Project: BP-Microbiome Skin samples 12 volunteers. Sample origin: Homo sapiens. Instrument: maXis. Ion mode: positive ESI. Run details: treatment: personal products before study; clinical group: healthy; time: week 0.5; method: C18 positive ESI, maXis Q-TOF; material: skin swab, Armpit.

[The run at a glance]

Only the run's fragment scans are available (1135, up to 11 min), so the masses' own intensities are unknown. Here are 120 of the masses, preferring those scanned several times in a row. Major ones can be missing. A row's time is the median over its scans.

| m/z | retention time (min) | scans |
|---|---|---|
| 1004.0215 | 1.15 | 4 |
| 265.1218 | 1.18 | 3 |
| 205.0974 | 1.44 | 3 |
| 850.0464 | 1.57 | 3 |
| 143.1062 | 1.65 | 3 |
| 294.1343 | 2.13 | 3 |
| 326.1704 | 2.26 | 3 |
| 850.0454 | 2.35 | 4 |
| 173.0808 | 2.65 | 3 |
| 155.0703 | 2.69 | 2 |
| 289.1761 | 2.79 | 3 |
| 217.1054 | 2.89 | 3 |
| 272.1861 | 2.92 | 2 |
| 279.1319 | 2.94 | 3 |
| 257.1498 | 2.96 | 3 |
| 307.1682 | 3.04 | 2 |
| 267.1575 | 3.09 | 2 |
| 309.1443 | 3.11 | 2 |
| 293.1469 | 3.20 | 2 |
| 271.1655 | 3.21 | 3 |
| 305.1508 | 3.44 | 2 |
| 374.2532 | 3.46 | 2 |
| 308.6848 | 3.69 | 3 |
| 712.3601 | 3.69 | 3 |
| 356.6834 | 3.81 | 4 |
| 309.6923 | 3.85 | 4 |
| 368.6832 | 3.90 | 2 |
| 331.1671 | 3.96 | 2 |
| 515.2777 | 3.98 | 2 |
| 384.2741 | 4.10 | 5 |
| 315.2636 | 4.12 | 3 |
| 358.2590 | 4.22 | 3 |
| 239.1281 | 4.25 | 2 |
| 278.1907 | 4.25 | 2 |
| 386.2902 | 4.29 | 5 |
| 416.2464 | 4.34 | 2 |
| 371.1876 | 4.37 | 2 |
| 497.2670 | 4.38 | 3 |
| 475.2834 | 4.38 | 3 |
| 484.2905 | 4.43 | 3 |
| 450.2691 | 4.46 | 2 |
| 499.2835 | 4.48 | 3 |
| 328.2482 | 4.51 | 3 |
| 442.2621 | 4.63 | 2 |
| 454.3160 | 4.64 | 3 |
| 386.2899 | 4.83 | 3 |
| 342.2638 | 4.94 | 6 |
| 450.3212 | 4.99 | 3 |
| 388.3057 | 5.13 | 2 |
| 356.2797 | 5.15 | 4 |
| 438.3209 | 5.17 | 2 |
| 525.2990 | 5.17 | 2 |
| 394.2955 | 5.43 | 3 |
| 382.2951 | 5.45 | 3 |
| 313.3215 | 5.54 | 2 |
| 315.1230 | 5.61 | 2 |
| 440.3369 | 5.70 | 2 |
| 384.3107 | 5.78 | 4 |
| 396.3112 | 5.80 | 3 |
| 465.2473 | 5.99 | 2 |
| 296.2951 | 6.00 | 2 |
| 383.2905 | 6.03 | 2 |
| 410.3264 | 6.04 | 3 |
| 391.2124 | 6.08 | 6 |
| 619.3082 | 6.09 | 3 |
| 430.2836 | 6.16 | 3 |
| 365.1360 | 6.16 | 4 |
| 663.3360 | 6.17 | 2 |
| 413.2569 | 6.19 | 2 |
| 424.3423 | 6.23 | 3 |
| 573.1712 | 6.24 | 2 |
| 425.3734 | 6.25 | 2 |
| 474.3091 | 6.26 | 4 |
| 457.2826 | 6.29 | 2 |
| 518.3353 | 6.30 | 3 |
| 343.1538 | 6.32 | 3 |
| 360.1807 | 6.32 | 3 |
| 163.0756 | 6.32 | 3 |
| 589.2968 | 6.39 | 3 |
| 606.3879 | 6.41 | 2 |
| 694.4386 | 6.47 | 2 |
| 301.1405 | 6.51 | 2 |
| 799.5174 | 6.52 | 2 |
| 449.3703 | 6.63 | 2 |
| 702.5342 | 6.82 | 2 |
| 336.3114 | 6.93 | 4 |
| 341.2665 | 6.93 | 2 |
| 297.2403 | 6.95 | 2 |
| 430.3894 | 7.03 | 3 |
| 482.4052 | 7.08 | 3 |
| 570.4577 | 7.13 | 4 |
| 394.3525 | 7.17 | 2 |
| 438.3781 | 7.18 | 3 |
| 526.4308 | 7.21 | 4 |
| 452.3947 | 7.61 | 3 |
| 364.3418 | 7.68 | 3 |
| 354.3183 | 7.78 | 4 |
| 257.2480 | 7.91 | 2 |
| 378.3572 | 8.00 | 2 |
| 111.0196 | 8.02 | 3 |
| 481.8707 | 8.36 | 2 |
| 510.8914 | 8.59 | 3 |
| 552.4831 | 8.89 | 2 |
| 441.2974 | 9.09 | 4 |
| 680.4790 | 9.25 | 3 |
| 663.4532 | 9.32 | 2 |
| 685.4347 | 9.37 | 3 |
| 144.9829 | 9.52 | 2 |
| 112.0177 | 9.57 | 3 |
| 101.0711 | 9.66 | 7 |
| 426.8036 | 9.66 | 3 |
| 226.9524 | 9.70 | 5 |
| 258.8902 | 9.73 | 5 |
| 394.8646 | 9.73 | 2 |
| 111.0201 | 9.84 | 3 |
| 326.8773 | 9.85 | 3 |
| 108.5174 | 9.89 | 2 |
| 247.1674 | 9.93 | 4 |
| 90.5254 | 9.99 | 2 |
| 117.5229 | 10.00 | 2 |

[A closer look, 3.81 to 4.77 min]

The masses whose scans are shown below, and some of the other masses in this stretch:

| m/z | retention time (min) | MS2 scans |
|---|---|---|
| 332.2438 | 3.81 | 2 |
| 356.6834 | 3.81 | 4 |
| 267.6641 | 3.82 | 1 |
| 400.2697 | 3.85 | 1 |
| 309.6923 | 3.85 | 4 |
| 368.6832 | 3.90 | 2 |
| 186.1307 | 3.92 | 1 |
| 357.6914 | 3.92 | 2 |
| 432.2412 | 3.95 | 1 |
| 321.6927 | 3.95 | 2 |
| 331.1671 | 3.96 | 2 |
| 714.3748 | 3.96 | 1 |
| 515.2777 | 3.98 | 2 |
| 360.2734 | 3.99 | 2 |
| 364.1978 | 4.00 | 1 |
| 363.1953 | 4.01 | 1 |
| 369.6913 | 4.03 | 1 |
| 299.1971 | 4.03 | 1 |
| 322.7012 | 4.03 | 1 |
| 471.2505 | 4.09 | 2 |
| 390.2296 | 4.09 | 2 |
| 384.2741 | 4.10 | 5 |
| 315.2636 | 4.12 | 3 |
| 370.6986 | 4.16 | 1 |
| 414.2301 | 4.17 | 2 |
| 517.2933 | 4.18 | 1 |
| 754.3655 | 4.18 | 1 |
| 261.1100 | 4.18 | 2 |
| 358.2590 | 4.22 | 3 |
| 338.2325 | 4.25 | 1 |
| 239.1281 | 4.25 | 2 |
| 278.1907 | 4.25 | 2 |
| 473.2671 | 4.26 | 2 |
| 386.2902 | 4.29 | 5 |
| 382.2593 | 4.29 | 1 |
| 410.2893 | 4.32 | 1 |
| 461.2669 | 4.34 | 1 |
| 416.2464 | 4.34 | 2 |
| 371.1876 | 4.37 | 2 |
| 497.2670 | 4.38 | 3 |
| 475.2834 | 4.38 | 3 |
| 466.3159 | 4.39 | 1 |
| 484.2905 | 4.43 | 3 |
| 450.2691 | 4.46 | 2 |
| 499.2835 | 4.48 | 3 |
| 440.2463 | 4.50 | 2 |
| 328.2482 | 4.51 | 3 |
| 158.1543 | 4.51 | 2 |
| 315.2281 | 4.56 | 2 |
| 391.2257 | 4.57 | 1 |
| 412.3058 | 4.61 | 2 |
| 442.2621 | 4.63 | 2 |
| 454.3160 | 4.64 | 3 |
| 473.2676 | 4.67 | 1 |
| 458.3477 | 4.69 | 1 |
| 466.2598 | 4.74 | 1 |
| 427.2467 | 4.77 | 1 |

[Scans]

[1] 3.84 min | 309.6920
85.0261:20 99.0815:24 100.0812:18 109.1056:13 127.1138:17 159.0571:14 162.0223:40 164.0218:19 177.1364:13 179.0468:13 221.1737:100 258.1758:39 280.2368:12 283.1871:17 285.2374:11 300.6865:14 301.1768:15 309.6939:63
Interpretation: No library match. No confident formula. Low-mass fragments fit 99.0815 C6H11O+.

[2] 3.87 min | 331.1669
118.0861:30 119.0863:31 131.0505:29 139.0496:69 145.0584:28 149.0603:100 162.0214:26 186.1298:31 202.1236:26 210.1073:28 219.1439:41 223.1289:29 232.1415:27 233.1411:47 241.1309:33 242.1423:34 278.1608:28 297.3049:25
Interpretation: Best ion formula, uncertain: C18H23N2O4+. The call may need more than this one scan. Confidence 0.59.
Fragment ions: 202.1236: C13H16NO+ (C5H7NO3 lost); 149.0603: C9H9O2+ (C9H14N2O2 lost); 139.0496: C6H7N2O2+ (C12H16O2 lost); 131.0505: C9H7O+; 119.0863: C9H11+; 118.0861: C5H12NO2+

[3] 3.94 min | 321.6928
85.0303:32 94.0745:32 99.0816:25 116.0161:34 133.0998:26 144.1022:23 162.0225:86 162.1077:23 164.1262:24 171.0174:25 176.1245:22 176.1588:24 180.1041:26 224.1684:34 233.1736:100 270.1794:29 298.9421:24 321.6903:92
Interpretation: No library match. No confident formula. Low-mass fragments fit 99.0816 C6H11O+.

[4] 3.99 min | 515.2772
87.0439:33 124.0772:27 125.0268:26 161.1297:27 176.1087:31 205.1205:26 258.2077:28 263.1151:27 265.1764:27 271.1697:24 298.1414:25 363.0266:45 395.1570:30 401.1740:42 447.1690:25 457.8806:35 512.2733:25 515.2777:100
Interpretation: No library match. No confident formula. Low-mass fragments fit 87.0439 C4H7O2+.

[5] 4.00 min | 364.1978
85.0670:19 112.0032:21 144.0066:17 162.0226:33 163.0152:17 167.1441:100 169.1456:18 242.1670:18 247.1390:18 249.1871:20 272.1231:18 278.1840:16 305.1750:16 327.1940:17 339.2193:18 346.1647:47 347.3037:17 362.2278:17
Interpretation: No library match. No confident formula. Low-mass fragments fit 167.1441 C11H19O+, 112.0032 C4H2NO3+.

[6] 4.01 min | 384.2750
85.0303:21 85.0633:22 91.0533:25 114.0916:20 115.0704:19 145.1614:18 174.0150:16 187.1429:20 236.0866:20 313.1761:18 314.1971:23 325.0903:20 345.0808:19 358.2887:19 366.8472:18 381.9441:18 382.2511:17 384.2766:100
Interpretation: Best ion formula, uncertain: C21H38NO5+. Much of the strong signal is not assigned to this ion.

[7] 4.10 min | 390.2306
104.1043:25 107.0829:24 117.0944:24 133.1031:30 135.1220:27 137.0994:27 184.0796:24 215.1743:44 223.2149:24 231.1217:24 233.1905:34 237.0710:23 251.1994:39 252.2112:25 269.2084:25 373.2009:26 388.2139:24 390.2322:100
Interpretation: Best ion formula, uncertain: C19H36NO5S+. This scan alone may not settle the call.

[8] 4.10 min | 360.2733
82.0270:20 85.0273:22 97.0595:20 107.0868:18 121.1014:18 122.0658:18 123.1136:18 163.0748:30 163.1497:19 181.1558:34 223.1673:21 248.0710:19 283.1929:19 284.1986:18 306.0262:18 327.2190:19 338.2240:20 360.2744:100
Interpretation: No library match. No confident formula. Low-mass fragments fit 121.1014 C9H13+, 107.0868 C8H11+.

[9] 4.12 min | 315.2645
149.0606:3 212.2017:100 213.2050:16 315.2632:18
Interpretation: Tentatively 2-[3-(decanoylamino)propyl-dimethylazaniumyl]acetate, CCCCCCCCCC(=O)NCCC[N+](C)(C)CC(=O)[O-] (C17H34N2O3, [M+H]+). Confidence 0.54.
Candidates for C17H34N2O3 [M+H]+, with the chance of each: 54% 2-[3-(decanoylamino)propyl-dimethylazaniumyl]acetate, CCCCCCCCCC(=O)NCCC[N+](C)(C)CC(=O)[O-]; 46% not listed
Fragment ions: 315.2632: C17H35N2O3+ (precursor); 212.2017: C13H26NO+ (C4H9NO2 lost)

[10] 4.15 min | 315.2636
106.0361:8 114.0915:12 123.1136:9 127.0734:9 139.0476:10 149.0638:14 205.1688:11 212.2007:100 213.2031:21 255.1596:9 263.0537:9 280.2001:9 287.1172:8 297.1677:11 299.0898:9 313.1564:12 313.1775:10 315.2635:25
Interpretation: Ion formula C17H35N2O3+; adduct and structure open. This scan alone may not settle the call. Confidence 0.97.
Candidates for C17H34N2O3 [M+H]+, with the chance of each: 48% 2-[3-(decanoylamino)propyl-dimethylazaniumyl]acetate, CCCCCCCCCC(=O)NCCC[N+](C)(C)CC(=O)[O-]; 52% not listed
Fragment ions: 315.2635: C17H35N2O3+ (precursor); 212.2007: C13H26NO+ (C4H9NO2 lost); 114.0915: C6H12NO+

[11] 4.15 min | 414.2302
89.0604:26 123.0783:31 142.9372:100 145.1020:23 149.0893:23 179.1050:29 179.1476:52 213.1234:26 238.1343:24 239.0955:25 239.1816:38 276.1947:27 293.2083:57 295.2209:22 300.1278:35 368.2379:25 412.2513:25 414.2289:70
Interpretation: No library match. No confident formula. Low-mass fragments fit 145.1020 C11H13+, 89.0604 C4H9O2+.

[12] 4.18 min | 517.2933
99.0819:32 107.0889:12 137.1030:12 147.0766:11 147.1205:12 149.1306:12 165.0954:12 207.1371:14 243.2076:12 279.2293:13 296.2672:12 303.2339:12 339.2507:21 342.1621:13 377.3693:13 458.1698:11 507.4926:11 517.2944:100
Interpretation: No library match. No confident formula.

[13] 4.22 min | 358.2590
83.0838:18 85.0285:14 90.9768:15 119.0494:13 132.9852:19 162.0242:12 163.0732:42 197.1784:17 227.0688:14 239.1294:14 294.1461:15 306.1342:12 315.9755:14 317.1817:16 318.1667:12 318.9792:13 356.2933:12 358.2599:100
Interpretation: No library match. No confident formula. Low-mass fragments fit 85.0285 C4H5O2+.

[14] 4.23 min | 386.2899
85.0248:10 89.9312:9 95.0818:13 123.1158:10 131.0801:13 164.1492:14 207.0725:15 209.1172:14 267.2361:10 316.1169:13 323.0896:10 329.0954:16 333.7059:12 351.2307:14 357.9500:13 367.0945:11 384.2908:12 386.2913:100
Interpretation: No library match. No confident formula. Low-mass fragments fit 131.0801 C5H11N2O2+.

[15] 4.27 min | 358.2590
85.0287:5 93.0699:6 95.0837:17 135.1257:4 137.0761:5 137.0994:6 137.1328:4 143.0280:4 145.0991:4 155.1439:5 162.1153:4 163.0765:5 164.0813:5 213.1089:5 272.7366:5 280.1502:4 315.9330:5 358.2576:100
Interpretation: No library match. No confident formula. Low-mass fragments fit 155.1439 C10H19O+, 137.1328 C10H17+, 93.0699 C7H9+, 85.0287 C4H5O2+.

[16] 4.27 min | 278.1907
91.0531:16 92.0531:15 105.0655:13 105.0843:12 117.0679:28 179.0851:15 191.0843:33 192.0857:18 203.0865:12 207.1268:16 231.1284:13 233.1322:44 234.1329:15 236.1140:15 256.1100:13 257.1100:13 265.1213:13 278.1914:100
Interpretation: Ion formula C20H24N+; adduct and structure open. Much of the strong signal is not assigned to this ion.

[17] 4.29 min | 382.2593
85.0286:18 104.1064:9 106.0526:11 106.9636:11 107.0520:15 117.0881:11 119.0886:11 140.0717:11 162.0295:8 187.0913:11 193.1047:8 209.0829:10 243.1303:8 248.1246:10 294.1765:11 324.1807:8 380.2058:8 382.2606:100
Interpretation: acylcarnitine; CAR 14:3;O; C21H35NO5; [M+H]+. The places of the oxygens and of any double bond are not determined.
Fragment ions: 382.2606: C21H36NO5+ (precursor); 324.1807: C17H26NO5+ (C4H10 lost); 140.0717: C7H10NO2+; 104.1064: C5H14NO+; 85.0286: C4H5O2+

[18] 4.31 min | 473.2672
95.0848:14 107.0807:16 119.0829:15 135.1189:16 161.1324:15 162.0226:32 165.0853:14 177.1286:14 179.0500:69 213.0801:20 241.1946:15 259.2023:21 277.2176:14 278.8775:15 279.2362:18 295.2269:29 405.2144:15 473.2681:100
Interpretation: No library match. No confident formula. Low-mass fragments fit 161.1324 C12H17+, 107.0807 C3H11N2O2+.

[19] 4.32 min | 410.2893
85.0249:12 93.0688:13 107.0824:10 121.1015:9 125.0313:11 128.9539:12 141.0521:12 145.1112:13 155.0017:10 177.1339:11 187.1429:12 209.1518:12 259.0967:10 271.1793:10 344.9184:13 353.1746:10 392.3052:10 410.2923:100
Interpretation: Best ion formula, uncertain: C23H40NO5+.

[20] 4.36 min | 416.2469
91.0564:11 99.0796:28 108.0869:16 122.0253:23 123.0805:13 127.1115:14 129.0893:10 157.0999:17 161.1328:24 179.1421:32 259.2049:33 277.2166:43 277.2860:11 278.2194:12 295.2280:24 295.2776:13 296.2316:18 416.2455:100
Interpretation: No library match. No confident formula. Low-mass fragments fit 161.1328 C12H17+.

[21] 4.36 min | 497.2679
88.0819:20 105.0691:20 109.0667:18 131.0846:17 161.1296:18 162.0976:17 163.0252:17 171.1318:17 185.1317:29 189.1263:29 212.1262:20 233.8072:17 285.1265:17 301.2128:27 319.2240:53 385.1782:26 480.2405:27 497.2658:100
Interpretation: Tentatively LTD4, CCCCCC=CCC=CC=CC=CC(SCC(N)C(=O)NCC(=O)O)C(O)CCCC(=O)O or a related isomer (C25H40N2O6S, [M+H]+). Confidence 0.52.
Candidates for C25H40N2O6S [M+H]+, with the chance of each: 32% LTD4, CCCCCC=CCC=CC=CC=CC(SCC(N)C(=O)NCC(=O)O)C(O)CCCC(=O)O; 68% not listed
Fragment ions: 497.2658: C25H41N2O6S+ (precursor); 480.2405: C25H38NO6S+ (NH3 lost); 385.1782: C18H29N2O5S+ (C7H12O lost); 301.2128: C15H29N2O4+ (C10H12O2S lost); 285.1265: C13H21N2O3S+; 212.1262: C11H18NO3+; 189.1263: C13H17O+; 185.1317: C14H17+; 161.1296: C7H17N2O2+; 131.0846: C10H11+; 105.0691: C8H9+

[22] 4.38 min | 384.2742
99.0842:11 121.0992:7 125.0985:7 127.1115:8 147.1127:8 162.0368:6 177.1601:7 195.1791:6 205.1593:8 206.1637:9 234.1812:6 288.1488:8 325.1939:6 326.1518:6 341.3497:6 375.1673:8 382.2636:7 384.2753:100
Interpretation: Best ion formula, uncertain: C21H38NO5+. This scan alone may not settle the call.

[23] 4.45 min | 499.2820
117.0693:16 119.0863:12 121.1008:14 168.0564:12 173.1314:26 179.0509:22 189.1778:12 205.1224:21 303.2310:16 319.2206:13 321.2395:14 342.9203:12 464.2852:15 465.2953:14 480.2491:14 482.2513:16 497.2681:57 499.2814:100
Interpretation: Best ion formula, uncertain: C25H43N2O6S+. This scan alone may not settle the call. Confidence 0.73.
Candidates for C25H42N2O6S [M+H]+, with the chance of each: 30% Leukotriene D-3, CCCCCCCCC=CC=CC=CC(SCC(N)C(=O)NCC(=O)O)C(O)CCCC(=O)O; 70% not listed
Fragment ions: 499.2814: C25H43N2O6S+ (precursor); 465.2953: C25H41N2O6+ (H2S lost); 319.2206: C19H31N2S+ (C6H12O6 lost); 303.2310: C20H31O2+ (C5H12N2O4S lost); 205.1224: C13H17O2+; 179.0509: C10H11OS+; 173.1314: C13H17+; 121.1008: C9H13+; 119.0863: C9H11+; 117.0693: C9H9+

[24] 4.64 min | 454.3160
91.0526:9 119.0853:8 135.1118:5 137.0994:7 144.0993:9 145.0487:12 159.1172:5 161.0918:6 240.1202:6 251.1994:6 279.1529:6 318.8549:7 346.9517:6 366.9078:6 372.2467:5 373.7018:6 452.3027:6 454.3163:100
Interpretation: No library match. No confident formula. Low-mass fragments fit 159.1172 C12H15+, 135.1118 C5H15N2O2+, 119.0853 C9H11+.

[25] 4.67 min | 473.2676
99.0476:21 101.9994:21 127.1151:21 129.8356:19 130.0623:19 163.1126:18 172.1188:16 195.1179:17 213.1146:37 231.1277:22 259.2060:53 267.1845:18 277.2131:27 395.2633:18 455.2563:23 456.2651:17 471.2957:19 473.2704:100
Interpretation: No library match. No confident formula. Losses from the precursor: H2O to 455.2563. Low-mass fragments fit 163.1126 C11H15O+.

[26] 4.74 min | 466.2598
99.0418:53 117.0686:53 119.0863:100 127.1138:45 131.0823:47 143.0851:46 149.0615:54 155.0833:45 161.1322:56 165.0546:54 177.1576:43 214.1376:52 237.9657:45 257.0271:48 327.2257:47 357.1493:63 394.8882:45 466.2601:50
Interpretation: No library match. No confident formula. Low-mass fragments fit 161.1322 C12H17+, 119.0863 C9H11+.

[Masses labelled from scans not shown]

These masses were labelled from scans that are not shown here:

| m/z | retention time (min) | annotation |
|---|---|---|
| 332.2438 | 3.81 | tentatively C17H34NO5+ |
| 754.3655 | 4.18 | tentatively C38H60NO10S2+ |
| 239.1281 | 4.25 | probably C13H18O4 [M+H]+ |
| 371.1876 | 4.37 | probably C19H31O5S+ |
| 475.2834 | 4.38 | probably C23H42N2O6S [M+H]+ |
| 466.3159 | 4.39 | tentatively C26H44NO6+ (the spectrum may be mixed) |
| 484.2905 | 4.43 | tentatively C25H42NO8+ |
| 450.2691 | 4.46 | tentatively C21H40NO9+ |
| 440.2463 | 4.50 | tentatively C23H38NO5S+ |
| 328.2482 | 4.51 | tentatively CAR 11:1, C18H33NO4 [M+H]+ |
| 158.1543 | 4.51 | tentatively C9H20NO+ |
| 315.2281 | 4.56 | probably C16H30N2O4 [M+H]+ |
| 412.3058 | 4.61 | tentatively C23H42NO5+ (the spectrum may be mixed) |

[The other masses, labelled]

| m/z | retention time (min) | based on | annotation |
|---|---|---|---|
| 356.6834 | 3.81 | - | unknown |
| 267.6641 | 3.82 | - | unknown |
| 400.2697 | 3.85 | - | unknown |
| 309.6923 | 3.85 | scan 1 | unknown |
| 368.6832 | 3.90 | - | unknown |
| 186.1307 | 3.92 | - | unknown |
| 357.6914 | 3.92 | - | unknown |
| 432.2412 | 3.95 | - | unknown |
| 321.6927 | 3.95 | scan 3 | unknown |
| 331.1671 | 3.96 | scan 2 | tentatively C18H23N2O4+ |
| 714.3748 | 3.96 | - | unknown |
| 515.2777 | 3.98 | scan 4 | unknown |
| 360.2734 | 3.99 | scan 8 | unknown |
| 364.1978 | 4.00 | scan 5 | unknown |
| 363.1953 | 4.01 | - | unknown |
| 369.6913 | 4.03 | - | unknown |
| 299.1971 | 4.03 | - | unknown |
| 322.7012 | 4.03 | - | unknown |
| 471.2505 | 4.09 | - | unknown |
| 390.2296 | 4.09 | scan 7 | tentatively C19H36NO5S+ |
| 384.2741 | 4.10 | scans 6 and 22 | tentatively C21H38NO5+ (the spectrum may be mixed) |
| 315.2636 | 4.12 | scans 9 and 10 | tentatively 2-[3-(decanoylamino)propyl-dimethylazaniumyl]acetate, C17H34N2O3 [M+H]+, usually a lab contaminant |
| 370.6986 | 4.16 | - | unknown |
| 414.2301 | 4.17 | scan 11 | unknown |
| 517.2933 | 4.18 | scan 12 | unknown |
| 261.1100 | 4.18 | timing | probably [M+Na]+ of the molecule that gives 239.1281 (C13H18O4) |
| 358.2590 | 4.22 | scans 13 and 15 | unknown |
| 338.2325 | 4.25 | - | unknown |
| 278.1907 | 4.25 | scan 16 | probably C20H24N+ (the spectrum may be mixed) |
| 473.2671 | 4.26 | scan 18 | unknown |
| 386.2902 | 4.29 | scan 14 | unknown |
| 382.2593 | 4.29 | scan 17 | CAR 14:3;O, C21H35NO5 [M+H]+ |
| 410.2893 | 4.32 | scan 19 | tentatively C23H40NO5+ |
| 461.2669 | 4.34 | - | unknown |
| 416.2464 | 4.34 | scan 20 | unknown |
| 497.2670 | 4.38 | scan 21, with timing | tentatively LTD4 or an isomer, C25H40N2O6S [M+H]+, though it may just be [M+Na]+ of the molecule that gives 475.2834 (C23H42N2O6S) |
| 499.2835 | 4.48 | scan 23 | tentatively C25H43N2O6S+ |
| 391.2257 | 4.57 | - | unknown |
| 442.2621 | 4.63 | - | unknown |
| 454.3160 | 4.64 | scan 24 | unknown |
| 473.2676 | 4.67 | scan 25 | unknown |
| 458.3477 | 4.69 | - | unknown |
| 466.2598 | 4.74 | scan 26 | unknown |
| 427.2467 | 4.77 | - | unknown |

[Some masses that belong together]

- At 4.25 min, 2 masses probably come from one molecule, C13H18O4: 239.1281 [M+H]+ and 261.1100 [M+Na]+.